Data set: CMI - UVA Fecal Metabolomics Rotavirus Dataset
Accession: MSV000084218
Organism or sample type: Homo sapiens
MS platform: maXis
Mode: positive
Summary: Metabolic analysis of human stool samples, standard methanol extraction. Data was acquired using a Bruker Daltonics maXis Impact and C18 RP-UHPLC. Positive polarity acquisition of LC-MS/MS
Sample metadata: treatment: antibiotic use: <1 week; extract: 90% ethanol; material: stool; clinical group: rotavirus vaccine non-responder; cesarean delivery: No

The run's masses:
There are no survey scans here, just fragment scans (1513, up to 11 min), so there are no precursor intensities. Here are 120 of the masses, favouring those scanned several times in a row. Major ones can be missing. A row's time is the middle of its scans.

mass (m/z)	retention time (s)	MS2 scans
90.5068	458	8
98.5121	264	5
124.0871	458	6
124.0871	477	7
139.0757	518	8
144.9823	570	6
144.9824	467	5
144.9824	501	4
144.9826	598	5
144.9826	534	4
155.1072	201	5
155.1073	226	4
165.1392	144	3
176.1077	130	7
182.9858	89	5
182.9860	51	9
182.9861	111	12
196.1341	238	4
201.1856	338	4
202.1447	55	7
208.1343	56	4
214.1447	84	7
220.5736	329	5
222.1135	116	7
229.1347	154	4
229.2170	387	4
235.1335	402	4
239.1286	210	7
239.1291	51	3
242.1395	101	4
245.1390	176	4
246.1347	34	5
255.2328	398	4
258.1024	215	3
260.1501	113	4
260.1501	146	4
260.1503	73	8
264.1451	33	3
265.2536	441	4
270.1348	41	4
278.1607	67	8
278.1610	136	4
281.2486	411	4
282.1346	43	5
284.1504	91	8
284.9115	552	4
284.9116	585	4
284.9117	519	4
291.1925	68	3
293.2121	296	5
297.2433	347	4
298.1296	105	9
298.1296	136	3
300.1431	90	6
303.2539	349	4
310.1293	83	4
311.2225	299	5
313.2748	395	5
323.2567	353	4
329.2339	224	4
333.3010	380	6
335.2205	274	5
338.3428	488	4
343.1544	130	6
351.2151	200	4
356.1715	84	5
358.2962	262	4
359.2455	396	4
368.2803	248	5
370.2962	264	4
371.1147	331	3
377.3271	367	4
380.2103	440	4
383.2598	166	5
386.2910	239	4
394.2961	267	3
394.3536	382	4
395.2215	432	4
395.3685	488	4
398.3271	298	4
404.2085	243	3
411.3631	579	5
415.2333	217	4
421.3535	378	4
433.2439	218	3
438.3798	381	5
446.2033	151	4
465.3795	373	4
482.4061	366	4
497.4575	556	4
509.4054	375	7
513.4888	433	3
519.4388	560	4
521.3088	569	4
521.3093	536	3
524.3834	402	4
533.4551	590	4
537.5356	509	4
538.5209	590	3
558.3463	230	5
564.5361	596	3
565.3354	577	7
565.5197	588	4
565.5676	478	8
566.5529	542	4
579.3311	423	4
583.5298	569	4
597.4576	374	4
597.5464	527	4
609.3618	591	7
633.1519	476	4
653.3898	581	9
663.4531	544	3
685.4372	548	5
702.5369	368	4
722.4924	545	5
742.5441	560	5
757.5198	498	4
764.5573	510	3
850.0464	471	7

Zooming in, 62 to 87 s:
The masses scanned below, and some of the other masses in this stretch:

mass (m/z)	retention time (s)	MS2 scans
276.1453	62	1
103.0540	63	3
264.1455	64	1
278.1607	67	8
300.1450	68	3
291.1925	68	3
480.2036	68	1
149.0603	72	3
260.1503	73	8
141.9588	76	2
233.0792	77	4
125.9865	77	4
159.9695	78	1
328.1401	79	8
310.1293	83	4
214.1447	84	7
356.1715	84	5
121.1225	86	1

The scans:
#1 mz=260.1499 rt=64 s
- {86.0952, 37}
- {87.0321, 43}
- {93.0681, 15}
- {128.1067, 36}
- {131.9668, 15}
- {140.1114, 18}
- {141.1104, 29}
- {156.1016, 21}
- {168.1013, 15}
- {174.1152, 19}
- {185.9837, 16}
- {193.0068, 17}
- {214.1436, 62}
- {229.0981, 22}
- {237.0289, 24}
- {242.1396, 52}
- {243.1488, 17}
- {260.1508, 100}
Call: Precursor loses H2O to 242.1396, CH2O2 to 214.1436, C5H8O4 to 128.1067. Composition C12H22NO5+; not identified further.

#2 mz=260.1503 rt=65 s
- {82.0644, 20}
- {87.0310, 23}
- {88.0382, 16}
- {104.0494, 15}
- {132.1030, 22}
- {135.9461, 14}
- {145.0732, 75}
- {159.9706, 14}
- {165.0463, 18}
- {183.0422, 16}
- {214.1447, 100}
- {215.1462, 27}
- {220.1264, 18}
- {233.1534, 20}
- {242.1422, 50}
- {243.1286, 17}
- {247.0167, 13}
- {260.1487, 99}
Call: Precursor loses CH2O2 to 214.1447. Fragments: 214.1447 C11H20NO3+, 132.1030 C6H14NO2+. Composition C12H22NO5+; not identified further.

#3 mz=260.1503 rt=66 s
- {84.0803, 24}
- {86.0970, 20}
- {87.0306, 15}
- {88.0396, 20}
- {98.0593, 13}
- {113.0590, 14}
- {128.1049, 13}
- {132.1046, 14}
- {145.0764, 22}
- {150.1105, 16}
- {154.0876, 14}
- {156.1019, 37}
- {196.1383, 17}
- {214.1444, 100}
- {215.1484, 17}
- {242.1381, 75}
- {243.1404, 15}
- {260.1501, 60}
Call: Peaks explained: 242.1381 C12H20NO4+, 214.1444 C11H20NO3+. Composition C12H22NO5+; not identified further. Confidence 0.99. Class: Carboxylic acids and derivatives.

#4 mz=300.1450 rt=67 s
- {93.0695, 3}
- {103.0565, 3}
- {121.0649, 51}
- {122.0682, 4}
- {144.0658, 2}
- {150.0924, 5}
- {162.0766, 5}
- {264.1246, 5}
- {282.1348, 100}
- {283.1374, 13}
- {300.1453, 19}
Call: Assigned ions: 282.1348 C14H20NO5+, 162.0766 C6H12NO4+, 150.0924 C9H12NO+, 121.0649 C8H9O+. Likely formula C14H21NO6 ([M+H]+, ion C14H22NO6+). Confidence 1.00.
Possible structures for C14H21NO6 [M+H]+ (probability):
- Oc1ccc(CCNCC2(O)OCC(O)C(O)C2O)cc1 (in silico) 6%
- OCC1OC(O)(CNCCc2ccc(O)cc2)C(O)C1O (in silico) 5%
- something else 89%

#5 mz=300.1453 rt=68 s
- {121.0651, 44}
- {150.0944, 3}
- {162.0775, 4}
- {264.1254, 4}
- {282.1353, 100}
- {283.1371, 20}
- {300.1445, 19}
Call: Precursor loses H2O to 282.1353. Composition C14H22NO6+; not identified further.

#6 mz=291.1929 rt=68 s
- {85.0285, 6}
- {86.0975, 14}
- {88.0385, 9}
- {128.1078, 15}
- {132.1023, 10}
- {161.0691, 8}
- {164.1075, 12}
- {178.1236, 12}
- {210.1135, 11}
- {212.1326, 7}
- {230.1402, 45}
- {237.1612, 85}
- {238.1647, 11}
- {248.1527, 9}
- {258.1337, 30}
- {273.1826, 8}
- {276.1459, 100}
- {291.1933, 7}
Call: Precursor loses 3 H2O to 237.1612. Composition C13H27N2O5+; not identified further. This scan alone may not settle the call.

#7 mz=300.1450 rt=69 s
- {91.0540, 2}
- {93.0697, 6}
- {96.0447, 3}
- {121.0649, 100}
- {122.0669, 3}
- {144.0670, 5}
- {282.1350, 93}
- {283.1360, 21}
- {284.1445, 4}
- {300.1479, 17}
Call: Fragments: 282.1350 C14H20NO5+, 121.0649 C8H9O+, 93.0697 C7H9+. Likely formula C14H21NO6 ([M+H]+, ion C14H22NO6+). Confidence 0.99.
Possible structures for C14H21NO6 [M+H]+ (probability):
- Oc1ccc(CCNCC2(O)OCC(O)C(O)C2O)cc1 (in silico) 6%
- OCC1OC(O)(CNCCc2ccc(O)cc2)C(O)C1O (in silico) 5%
- something else 89%

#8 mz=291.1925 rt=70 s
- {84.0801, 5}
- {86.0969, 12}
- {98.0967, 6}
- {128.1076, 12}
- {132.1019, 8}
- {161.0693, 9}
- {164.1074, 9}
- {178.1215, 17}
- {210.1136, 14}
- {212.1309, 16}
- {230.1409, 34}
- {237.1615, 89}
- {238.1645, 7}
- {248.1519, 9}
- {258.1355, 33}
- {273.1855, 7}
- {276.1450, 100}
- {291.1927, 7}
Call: Precursor loses 3 H2O to 237.1615. Tentative composition C13H27N2O5+. This scan alone may not settle the call.

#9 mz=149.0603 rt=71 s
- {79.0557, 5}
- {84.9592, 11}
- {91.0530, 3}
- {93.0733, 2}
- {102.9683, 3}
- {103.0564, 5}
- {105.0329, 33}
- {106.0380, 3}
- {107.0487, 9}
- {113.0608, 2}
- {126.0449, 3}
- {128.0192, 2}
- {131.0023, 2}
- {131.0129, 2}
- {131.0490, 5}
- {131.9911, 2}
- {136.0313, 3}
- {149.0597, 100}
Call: Precursor loses H2O to 131.0490, C2H2O to 107.0487. Assigned product ions: 131.0490 C9H7O+, 107.0487 C7H7O+, 105.0329 C7H5O+. Likely formula C9H8O2 ([M+H]+, ion C9H9O2+). Confidence 0.83.
Possible structures for C9H8O2 [M+H]+ (probability):
- Cinnamic acid, O=C(O)C=Cc1ccccc1 6%
- 3-phenyloxirane-2-carbaldehyde, O=CC1OC1c1ccccc1 5%
- something else 89%

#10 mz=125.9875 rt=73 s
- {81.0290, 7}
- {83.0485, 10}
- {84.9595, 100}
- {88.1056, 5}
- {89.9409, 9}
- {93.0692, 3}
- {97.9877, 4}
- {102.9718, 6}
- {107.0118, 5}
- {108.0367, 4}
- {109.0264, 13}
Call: Reads as inorganic or metal-containing ion. Confidence 0.80.

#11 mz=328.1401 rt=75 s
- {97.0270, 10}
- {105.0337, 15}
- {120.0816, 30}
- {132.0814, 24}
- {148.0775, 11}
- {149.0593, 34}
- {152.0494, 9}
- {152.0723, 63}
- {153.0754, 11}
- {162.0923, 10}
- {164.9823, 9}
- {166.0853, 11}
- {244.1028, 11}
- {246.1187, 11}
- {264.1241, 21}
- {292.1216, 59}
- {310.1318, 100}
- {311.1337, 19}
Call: Precursor loses CH2O2 + H2O to 264.1241. Peaks explained: 264.1241 C14H18NO4+, 149.0593 C9H9O2+, 132.0814 C9H10N+, 120.0816 C8H10N+. Likely formula C15H21NO7 ([M+H]+, ion C15H22NO7+).

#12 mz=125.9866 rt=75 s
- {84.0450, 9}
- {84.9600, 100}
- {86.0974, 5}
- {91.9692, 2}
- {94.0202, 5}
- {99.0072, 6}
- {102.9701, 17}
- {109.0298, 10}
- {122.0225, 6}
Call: Reads as calcium adduct ion (CaC3H4NO2+). Confidence 0.65.

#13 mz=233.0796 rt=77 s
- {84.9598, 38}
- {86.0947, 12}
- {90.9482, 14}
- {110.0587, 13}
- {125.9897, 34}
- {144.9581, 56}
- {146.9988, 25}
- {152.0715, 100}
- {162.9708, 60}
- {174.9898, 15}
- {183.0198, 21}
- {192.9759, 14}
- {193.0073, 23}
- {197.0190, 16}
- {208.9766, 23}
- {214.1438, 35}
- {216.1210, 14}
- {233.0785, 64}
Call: No confident formula. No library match.

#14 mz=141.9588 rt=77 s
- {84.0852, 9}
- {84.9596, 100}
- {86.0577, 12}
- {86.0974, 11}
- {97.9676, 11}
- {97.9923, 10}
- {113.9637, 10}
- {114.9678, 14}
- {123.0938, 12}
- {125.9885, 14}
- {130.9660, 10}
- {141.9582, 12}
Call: Precursor loses CO to 113.9637, CO2 to 97.9676. No confident formula. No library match.

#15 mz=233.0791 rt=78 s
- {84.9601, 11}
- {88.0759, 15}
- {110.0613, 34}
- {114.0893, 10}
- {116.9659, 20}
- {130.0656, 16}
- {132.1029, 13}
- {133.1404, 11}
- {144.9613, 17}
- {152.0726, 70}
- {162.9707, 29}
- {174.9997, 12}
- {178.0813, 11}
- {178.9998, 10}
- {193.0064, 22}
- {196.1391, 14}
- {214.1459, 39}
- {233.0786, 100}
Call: Tentative composition C11H14NaO4+. Another ion of the same compound would help confirm this. Some main peaks are unassigned, so the spectrum may be mixed.

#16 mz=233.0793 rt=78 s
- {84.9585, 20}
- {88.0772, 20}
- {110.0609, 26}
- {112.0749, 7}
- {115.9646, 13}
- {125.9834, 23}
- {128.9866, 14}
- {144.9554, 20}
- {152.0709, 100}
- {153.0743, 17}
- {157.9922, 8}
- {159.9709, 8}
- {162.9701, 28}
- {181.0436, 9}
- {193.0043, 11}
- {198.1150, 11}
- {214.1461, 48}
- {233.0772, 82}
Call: By mass alone: 152.0709 C8H10NO2+. No confident formula. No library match.

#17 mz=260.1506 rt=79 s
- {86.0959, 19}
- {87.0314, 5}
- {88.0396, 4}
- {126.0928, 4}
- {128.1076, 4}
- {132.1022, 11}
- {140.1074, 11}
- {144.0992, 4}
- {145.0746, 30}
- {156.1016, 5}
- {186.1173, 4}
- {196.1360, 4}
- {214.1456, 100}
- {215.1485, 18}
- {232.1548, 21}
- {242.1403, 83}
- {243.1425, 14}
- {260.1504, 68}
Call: Precursor loses H2O to 242.1403, CO to 232.1548, CH2O2 to 214.1456. Composition C12H22NO5+; not identified further. This scan alone may not settle the call.

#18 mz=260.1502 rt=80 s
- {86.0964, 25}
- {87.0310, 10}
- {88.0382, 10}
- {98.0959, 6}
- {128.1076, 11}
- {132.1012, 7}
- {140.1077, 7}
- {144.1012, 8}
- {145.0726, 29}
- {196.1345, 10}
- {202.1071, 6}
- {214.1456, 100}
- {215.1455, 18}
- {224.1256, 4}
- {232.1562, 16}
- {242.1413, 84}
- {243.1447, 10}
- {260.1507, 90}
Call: Precursor loses CH2O2 + H2O to 196.1345, C5H8O4 to 128.1076. Composition C12H22NO5+; not identified further. This scan alone may not settle the call.

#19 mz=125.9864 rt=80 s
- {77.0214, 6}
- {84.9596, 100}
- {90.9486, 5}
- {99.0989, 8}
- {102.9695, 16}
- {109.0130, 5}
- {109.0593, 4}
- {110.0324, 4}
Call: Reads as calcium adduct ion (CaC3H4NO2+). Confidence 0.65.

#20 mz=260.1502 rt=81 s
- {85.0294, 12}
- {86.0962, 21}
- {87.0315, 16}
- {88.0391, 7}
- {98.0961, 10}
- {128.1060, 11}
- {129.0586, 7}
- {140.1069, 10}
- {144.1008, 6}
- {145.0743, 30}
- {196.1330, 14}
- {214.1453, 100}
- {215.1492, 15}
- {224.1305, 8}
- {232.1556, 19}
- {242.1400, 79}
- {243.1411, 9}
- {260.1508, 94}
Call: Precursor loses H2O to 242.1400, CO to 232.1556, CH2O2 to 214.1453, CH2O2 + H2O to 196.1330. Assigned ions: 242.1400 C12H20NO4+, 232.1556 C11H22NO4+, 86.0962 C5H12N+. Composition C12H22NO5+; not identified further. Confidence 0.98. Class: Carboxylic acids and derivatives.

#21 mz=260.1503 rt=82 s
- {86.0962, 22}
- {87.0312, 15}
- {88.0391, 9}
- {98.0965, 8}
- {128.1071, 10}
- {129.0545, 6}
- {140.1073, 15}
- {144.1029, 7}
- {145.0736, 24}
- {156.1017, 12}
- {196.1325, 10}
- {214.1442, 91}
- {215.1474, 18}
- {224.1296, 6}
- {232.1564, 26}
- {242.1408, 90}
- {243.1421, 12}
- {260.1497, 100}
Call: Assigned ions: 214.1442 C11H20NO3+, 156.1017 C8H14NO2+, 140.1073 C8H14NO+, 86.0962 C5H12N+. Composition C12H22NO5+; not identified further. Confidence 0.98. Class: Carboxylic acids and derivatives.

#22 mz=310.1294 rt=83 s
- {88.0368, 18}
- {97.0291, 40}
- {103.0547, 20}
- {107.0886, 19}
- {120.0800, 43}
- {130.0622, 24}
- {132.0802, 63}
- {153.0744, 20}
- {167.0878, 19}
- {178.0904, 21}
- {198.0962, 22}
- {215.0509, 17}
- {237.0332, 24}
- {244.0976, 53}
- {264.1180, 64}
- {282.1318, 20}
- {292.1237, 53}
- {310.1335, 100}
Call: Elutes with scan 11, and the two masses fit one molecule, C15H21NO7, as [M+H]+ there and [M+H-H2O]+ here. Going by this scan only: By mass alone: 103.0547 C8H7+, 97.0291 C5H5O2+. No confident formula. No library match.

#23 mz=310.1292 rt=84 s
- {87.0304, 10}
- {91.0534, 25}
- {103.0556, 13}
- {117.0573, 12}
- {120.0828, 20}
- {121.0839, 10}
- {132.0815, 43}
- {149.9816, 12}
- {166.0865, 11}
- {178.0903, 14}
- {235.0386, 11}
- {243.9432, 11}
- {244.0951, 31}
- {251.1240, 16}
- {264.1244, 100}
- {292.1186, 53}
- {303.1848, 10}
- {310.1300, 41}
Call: Appears at about the same time as scan 11, and the two masses fit one molecule, C15H21NO7, as [M+H]+ there and [M+H-H2O]+ here. So this ion is probably C15H20NO6+.

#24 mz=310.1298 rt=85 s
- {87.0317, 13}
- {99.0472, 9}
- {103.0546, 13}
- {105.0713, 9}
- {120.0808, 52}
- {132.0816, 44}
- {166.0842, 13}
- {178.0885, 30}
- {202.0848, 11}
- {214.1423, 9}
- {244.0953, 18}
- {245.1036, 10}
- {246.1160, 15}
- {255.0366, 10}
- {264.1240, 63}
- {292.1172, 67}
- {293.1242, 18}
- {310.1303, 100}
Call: Elutes with scan 11, and the two masses fit one molecule, C15H21NO7, as [M+H]+ there and [M+H-H2O]+ here. That would make the ion C15H20NO6+.

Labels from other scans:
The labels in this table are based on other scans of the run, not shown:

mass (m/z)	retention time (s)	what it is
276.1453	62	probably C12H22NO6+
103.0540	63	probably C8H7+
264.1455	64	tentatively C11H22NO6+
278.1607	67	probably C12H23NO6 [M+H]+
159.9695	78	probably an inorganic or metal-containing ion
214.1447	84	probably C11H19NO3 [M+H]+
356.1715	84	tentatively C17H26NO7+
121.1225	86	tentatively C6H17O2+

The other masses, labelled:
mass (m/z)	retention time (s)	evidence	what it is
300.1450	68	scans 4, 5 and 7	probably C14H21NO6 [M+H]+
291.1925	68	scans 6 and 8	probably C13H27N2O5+
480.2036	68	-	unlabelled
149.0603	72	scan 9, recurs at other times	probably C9H8O2 [M+H]+ (perhaps background, or a peak's tail)
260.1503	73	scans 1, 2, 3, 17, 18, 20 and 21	probably C12H22NO5+
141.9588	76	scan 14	unlabelled
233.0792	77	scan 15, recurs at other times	tentatively C11H14NaO4+ (the spectrum may be mixed) (perhaps background, or a peak's tail)
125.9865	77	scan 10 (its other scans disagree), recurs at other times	probably an inorganic or metal-containing ion (perhaps background, or a peak's tail)
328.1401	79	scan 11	probably C15H21NO7 [M+H]+
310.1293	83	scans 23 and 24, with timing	probably [M+H-H2O]+ of the molecule that gives 328.1401 (C15H21NO7)

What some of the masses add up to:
- At 79 s, 2 masses probably come from one molecule, C15H21NO7: 328.1401 [M+H]+ and 310.1293 [M+H-H2O]+.